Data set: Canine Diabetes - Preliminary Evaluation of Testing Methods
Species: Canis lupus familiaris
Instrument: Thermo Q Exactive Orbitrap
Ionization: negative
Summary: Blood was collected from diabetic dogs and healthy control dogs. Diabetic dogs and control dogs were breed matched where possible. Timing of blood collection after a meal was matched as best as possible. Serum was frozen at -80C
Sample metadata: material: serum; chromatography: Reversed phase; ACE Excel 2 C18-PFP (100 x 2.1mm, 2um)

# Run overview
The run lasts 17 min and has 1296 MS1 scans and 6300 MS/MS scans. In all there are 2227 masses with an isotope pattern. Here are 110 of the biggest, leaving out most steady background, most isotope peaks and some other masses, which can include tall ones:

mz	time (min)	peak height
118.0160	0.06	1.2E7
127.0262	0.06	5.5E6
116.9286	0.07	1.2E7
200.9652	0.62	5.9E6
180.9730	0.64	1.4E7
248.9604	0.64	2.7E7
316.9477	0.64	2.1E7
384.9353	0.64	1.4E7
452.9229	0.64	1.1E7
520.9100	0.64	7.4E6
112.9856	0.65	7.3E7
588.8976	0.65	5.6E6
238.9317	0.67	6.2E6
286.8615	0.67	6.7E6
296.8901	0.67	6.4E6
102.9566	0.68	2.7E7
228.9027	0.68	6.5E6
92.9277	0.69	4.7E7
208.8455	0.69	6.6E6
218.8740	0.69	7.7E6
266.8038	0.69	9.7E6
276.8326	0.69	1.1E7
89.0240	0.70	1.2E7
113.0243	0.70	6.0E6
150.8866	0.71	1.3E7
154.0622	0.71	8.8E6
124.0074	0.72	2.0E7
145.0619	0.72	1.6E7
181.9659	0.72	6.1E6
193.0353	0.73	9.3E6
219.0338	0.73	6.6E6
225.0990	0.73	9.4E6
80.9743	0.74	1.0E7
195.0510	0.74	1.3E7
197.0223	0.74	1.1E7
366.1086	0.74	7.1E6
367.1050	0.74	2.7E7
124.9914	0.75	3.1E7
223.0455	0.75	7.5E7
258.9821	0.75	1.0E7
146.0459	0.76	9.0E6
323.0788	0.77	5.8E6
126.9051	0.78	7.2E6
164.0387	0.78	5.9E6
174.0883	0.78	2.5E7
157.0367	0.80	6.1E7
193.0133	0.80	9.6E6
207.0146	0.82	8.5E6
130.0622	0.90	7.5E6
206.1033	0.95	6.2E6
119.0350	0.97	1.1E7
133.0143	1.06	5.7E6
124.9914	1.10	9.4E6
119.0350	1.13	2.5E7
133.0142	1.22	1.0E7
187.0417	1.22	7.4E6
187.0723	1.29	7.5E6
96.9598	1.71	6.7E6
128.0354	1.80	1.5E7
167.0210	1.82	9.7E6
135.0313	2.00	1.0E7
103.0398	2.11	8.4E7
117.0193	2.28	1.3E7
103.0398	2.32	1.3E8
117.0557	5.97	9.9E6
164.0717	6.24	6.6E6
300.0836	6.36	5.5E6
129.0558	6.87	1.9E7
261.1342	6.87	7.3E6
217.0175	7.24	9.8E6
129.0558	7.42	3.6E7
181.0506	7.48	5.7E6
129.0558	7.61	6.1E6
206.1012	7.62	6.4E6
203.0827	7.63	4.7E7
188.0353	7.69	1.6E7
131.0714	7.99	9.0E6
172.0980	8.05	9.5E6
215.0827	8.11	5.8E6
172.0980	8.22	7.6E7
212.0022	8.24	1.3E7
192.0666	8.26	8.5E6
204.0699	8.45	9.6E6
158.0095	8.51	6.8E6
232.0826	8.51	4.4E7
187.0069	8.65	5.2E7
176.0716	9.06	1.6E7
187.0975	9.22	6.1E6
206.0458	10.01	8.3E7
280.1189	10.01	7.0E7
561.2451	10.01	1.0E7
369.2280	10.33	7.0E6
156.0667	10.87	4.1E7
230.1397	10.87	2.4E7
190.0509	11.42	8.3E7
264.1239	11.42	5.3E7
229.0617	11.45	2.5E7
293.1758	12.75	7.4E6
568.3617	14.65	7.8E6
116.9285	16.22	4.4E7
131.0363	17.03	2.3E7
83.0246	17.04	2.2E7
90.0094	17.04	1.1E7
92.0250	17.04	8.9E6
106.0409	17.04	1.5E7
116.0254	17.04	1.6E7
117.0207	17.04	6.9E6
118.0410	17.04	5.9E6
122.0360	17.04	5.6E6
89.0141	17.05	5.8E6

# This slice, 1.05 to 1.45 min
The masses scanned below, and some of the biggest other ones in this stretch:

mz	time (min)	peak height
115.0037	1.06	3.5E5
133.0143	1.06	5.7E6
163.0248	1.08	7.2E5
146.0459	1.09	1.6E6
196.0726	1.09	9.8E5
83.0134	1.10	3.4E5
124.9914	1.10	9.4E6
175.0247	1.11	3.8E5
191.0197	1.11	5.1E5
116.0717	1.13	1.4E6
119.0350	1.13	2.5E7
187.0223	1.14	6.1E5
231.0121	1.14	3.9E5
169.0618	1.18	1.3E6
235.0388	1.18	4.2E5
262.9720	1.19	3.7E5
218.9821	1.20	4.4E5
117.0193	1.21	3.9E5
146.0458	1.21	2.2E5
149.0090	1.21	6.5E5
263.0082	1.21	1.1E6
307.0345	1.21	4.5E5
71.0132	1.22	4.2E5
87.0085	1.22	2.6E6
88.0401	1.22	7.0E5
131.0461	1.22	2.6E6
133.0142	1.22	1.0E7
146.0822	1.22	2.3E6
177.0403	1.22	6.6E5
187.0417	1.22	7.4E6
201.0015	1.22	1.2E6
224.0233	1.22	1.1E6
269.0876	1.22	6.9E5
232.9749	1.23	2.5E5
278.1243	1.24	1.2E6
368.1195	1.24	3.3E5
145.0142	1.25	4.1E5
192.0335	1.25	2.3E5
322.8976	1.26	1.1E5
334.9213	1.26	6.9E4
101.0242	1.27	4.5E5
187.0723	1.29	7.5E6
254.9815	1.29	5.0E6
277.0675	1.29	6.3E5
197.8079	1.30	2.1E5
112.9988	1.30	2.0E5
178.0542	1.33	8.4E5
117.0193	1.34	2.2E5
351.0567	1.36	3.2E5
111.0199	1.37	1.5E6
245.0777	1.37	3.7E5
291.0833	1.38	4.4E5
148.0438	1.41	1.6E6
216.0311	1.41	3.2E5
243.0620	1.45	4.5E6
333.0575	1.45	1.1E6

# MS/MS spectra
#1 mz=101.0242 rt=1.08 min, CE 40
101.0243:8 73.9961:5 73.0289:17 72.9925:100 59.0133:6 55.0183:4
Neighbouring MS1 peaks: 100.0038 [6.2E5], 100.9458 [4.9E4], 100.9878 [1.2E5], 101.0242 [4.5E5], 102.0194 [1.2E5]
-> The ion is C4H5O3-.
Assigned peaks: 55.0183 C3H3O- (CH2O2 lost); 59.0133 C2H3O2- (C2H2O lost); 72.9925 C2HO3- (C2H4 lost); 73.0289 C3H5O2- (CO lost); 101.0243 C4H5O3- (precursor)

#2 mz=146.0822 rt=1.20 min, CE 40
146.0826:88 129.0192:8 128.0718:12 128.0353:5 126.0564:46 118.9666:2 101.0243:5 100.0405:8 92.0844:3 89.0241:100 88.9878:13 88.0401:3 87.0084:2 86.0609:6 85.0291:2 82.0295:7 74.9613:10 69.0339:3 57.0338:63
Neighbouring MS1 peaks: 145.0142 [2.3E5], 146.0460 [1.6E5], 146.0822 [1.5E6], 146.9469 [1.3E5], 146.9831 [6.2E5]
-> The ion is C6H12NO3-.
Assigned peaks: 57.0338 C3H5O- (C3H7NO2 lost); 82.0295 C4H4NO-; 86.0609 C4H8NO- (C2H4O2 lost); 89.0241 C3H5O3- (C3H7N lost); 100.0405 C4H6NO2- (C2H6O lost); 101.0243 C4H5O3- (C2H7N lost); 128.0718 C6H10NO2- (H2O lost); 146.0826 C6H12NO3- (precursor)

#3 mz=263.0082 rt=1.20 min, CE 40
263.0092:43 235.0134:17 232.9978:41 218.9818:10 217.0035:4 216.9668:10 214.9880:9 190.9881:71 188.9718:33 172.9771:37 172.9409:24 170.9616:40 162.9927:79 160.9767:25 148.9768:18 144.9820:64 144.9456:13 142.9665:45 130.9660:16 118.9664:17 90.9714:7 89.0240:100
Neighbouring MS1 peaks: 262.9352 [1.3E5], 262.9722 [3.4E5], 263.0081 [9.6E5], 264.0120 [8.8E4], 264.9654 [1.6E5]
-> Reads as inorganic or metal-containing ion.

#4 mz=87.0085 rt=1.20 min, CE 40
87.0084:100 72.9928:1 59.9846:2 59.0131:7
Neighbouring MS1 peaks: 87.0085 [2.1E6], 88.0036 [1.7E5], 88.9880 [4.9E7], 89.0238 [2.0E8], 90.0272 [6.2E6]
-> The ion is C3H3O3-. May be an in-source fragment.
Assigned peaks: 59.0131 C2H3O2- (CO lost); 72.9928 C2HO3- (CH2 lost); 87.0084 C3H3O3- (precursor)

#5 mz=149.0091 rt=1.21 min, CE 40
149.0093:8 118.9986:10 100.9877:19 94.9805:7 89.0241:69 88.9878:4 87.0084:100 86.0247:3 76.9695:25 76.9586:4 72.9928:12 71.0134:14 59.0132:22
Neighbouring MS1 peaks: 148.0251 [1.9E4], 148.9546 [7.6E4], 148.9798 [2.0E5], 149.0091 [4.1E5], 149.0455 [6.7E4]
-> The ion is C4H5O6-.
Assigned peaks: 59.0132 C2H3O2- (C2H2O4 lost); 71.0134 C3H3O2- (CH2O4 lost); 72.9928 C2HO3- (C2H4O3 lost); 87.0084 C3H3O3- (CH2O3 lost); 100.9877 C3HO4- (CH4O2 lost); 118.9986 C3H3O5- (CH2O lost); 149.0093 C4H5O6- (precursor)

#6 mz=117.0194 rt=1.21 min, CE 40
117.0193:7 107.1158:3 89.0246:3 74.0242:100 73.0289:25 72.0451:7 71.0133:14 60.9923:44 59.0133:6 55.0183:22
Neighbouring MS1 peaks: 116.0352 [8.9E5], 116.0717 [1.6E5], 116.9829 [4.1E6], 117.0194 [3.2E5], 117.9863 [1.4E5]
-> The ion is C4H5O4-. The spectrum may be mixed.
Assigned peaks: 55.0183 C3H3O- (CH2O3 lost); 59.0133 C2H3O2- (C2H2O2 lost); 60.9923 CHO3- (C3H4O lost); 71.0133 C3H3O2- (CH2O2 lost); 73.0289 C3H5O2- (CO2 lost); 117.0193 C4H5O4- (precursor)

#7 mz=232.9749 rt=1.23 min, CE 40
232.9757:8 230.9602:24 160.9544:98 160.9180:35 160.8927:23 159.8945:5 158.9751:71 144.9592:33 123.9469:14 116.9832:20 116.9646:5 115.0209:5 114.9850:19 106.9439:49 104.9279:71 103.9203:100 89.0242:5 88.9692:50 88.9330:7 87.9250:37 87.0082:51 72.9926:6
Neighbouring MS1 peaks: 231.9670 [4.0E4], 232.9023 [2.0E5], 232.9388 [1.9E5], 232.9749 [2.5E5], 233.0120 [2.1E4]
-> Reads as inorganic or metal-containing ion. The spectrum may be mixed.

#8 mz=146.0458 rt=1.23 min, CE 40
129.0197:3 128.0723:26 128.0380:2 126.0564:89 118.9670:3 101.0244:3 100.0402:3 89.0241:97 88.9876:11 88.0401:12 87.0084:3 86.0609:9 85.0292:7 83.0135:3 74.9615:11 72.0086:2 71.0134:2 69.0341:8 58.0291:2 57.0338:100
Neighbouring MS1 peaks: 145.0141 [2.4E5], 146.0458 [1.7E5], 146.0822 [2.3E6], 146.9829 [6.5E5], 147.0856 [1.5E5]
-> Likely formula C5H9NO4 ([M-H]-, ion C5H8NO4-). The spectrum may be mixed.
Possible structures for C5H9NO4 [M-H]- (probability): 4-Hydroxyglutamate semialdehyde, NC(CC(O)C=O)C(=O)O: 0.13; CC(C(N)=O)C(O)C(=O)O (in silico): 0.04; 4-amino-3-hydroxy-2-methyl-4-oxobutanoic acid, CC(C(=O)O)C(O)C(N)=O (in silico): 0.03; something else: 0.80
Assigned peaks: 57.0338 C3H5O- (C2H3NO3 lost); 69.0341 C4H5O- (CH3NO3 lost); 85.0292 C4H5O2- (CH3NO2 lost); 88.0401 C3H6NO2- (C2H2O2 lost); 88.9876 C2HO4- (C3H7N lost); 89.0241 C3H5O3- (C2H3NO lost)

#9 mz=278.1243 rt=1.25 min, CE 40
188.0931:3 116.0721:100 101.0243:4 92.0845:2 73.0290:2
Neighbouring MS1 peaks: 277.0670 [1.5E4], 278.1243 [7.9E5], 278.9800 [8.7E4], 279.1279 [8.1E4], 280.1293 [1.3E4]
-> The ion is C11H20NO7-.
Assigned peaks: 101.0243 C4H5O3- (C7H15NO4 lost); 116.0721 C5H10NO2- (C6H10O5 lost)

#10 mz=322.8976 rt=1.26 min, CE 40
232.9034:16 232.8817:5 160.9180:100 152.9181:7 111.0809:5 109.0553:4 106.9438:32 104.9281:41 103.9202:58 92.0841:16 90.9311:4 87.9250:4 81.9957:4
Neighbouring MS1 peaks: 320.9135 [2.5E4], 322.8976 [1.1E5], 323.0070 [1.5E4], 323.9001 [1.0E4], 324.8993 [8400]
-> Reads as inorganic or metal-containing ion.

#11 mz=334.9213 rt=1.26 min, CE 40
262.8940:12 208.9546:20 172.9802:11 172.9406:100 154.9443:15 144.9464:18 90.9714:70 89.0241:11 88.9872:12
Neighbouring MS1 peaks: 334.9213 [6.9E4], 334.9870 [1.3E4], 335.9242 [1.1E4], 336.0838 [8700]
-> Reads as inorganic or metal-containing ion.

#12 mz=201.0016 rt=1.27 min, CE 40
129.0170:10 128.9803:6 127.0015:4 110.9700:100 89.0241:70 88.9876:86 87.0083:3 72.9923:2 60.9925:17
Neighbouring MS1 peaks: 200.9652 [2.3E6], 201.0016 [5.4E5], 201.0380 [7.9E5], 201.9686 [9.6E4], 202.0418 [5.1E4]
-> The ion is C5H6NaO7-. Another ion of the same compound would help confirm this.
Assigned peaks: 60.9925 CHO3- (C4H5NaO4 lost); 88.9876 C2HO4- (C3H5NaO3 lost); 89.0241 C3H5O3- (C2HNaO4 lost); 110.9700 C2NaO4- (C3H6O3 lost); 128.9803 C2H2NaO5- (C3H4O2 lost); 129.0170 C3H6NaO4- (C2O3 lost)

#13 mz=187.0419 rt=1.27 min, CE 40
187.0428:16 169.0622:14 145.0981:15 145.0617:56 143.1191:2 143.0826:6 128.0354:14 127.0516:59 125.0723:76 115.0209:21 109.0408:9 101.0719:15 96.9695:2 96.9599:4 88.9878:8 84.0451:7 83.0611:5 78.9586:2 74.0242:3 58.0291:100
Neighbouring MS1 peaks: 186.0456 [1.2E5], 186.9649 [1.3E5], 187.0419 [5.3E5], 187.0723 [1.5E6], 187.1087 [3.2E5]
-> No confident match or formula. The spectrum may be mixed.

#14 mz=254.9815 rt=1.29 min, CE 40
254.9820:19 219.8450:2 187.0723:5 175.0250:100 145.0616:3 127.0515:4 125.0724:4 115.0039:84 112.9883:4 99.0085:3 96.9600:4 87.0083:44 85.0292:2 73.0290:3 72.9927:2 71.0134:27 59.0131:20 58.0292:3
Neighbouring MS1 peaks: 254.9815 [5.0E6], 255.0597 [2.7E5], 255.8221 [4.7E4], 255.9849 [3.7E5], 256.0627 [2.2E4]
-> Likely formula C6H8O9S ([M-H]-, ion C6H7O9S-).
Possible structures for C6H8O9S [M-H]- (probability): ascorbic acid 2-sulfate, O=C1OC(C(O)CO)C(O)=C1OS(=O)(=O)O: 0.17; Ascorbic acid 3-sulfate, O=C1OC(C(O)CO)C(OS(=O)(=O)O)=C1O: 0.13; something else: 0.70
Assigned peaks: 59.0131 C2H3O2- (C4H4O7S lost); 71.0134 C3H3O2- (C3H4O7S lost); 87.0083 C3H3O3- (C3H4O6S lost); 115.0039 C4H3O4- (C2H4O5S lost); 175.0250 C6H7O6- (SO3 lost); 254.9820 C6H7O9S- (precursor)

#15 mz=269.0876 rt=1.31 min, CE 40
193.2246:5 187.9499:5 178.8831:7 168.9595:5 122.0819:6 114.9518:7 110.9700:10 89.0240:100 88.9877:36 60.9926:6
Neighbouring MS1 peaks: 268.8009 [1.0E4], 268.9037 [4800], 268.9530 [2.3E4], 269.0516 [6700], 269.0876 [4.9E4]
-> The ion is C9H17O9-. Another ion of the same compound would help confirm this.
Assigned peaks: 60.9926 CHO3-; 88.9877 C2HO4- (C7H16O5 lost); 89.0240 C3H5O3- (C6H12O6 lost)

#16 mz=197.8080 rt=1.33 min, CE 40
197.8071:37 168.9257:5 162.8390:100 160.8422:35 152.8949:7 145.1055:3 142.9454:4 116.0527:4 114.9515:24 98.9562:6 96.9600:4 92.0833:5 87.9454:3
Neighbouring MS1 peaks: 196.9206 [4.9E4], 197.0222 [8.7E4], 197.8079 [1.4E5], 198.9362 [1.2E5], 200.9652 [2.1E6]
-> Reads as inorganic or metal-containing ion.

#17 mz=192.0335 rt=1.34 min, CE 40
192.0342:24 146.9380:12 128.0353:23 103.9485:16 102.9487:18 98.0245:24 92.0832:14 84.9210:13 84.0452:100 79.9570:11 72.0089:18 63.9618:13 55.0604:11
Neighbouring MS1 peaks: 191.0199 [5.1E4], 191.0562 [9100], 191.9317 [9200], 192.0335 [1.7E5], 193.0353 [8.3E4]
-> Unknown.

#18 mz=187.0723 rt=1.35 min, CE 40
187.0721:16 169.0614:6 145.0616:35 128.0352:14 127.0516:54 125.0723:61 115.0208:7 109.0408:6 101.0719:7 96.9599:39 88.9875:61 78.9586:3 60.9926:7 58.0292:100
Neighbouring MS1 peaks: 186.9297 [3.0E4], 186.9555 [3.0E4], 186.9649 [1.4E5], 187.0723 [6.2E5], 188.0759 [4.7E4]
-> The ion is C7H11N2O4-. Class: Carboxylic acids and derivatives.
Assigned peaks: 58.0292 C2H4NO- (C5H7NO3 lost); 60.9926 CHO3- (C6H10N2O lost); 88.9875 C2HO4- (C5H10N2 lost); 101.0719 C4H9N2O- (C3H2O3 lost); 109.0408 C5H5N2O- (C2H6O3 lost); 125.0723 C6H9N2O- (CH2O3 lost); 127.0516 C5H7N2O2- (C2H4O2 lost); 128.0352 C5H6NO3- (C2H5NO lost); 145.0616 C5H9N2O3- (C2H2O lost); 169.0614 C7H9N2O3- (H2O lost); 187.0721 C7H11N2O4- (precursor)

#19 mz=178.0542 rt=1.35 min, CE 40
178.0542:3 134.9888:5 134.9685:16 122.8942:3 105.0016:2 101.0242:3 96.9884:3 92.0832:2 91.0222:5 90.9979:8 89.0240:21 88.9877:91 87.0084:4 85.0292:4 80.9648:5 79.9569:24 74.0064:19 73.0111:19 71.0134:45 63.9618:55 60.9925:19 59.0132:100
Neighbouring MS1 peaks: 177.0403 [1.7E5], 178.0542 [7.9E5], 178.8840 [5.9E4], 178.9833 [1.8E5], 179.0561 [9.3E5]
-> Unassigned.

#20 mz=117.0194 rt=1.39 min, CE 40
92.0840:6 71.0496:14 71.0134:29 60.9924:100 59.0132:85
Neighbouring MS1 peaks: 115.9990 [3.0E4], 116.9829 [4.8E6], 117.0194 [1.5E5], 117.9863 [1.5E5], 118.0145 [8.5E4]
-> The ion is C4H5O4-.
Assigned peaks: 59.0132 C2H3O2- (C2H2O2 lost); 60.9924 CHO3- (C3H4O lost); 71.0134 C3H3O2- (CH2O2 lost)

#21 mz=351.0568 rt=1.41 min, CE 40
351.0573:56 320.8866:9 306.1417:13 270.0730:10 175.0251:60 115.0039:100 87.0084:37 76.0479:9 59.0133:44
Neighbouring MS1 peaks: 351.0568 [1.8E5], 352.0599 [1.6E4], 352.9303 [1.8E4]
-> The ion is C12H15O12-. Class: Dihydrofurans.
Assigned peaks: 59.0133 C2H3O2-; 87.0084 C3H3O3-; 115.0039 C4H3O4-; 175.0251 C6H7O6- (C6H8O6 lost); 351.0573 C12H15O12- (precursor)

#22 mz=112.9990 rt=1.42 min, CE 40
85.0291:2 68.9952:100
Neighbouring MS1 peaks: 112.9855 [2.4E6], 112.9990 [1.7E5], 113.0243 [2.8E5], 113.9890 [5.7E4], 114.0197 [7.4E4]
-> The ion is C3HN2O3-. Some main peaks are unassigned, so the spectrum may be mixed. The spectrum may be mixed.

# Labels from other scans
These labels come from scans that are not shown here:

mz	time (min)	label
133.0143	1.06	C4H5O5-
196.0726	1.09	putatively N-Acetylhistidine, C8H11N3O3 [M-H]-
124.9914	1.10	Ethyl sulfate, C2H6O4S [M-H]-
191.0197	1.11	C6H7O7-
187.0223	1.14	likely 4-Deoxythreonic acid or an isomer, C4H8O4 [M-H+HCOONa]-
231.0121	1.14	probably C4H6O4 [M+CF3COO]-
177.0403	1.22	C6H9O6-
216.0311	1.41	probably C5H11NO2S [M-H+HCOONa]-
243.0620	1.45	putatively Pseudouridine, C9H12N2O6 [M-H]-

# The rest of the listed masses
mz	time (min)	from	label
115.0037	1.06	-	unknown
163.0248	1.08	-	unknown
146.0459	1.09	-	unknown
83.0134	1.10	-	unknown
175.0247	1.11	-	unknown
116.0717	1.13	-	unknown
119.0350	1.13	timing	probably [M-H]- of the molecule that gives 187.0223 (likely 4-Deoxythreonic acid or an isomer)
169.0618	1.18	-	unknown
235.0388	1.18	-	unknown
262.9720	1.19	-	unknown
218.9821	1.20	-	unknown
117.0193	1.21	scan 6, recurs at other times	C4H5O4- (the spectrum may be mixed) (perhaps background, or a peak's tail)
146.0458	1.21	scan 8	probably C5H9NO4 [M-H]- (the spectrum may be mixed)
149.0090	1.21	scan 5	C4H5O6-
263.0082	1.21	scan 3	probably an inorganic or metal-containing ion
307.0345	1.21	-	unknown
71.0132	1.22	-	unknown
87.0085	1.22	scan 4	probably C3H3O3-
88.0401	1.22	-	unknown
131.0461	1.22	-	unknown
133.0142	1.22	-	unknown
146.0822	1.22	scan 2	C6H12NO3-
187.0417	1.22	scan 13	unknown
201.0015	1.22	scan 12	probably C5H6NaO7-
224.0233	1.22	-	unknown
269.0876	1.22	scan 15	probably C9H17O9-
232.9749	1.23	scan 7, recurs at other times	probably an inorganic or metal-containing ion (perhaps background, or a peak's tail)
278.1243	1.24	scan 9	C11H20NO7-
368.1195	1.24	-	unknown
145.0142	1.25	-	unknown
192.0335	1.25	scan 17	unknown
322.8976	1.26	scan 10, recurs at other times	probably an inorganic or metal-containing ion (perhaps background, or a peak's tail)
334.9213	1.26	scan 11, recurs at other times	probably an inorganic or metal-containing ion (perhaps background, or a peak's tail)
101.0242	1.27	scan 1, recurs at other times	C4H5O3- (perhaps background, or a peak's tail)
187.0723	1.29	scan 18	C7H11N2O4-
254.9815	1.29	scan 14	probably C6H8O9S [M-H]-
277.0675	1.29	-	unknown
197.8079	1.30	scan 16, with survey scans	probably an isotope peak of 195.8109
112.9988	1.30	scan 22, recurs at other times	probably C3HN2O3- (the spectrum may be mixed) (perhaps background, or a peak's tail)
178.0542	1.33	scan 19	unknown
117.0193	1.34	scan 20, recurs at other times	C4H5O4- (perhaps background, or a peak's tail)
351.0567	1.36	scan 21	C12H15O12-
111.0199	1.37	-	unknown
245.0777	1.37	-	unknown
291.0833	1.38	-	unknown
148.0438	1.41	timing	probably [M-H]- of the molecule that gives 216.0311 (C5H11NO2S)
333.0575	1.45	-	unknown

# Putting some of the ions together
- At 1.14 min, 2 masses probably come from one molecule, likely 4-Deoxythreonic acid or an isomer (C4H8O4): 187.0223 [M-H+HCOONa]- and 119.0350 [M-H]-.
- At 1.41 min, 2 masses probably come from one molecule, C5H11NO2S: 216.0311 [M-H+HCOONa]- and 148.0438 [M-H]-.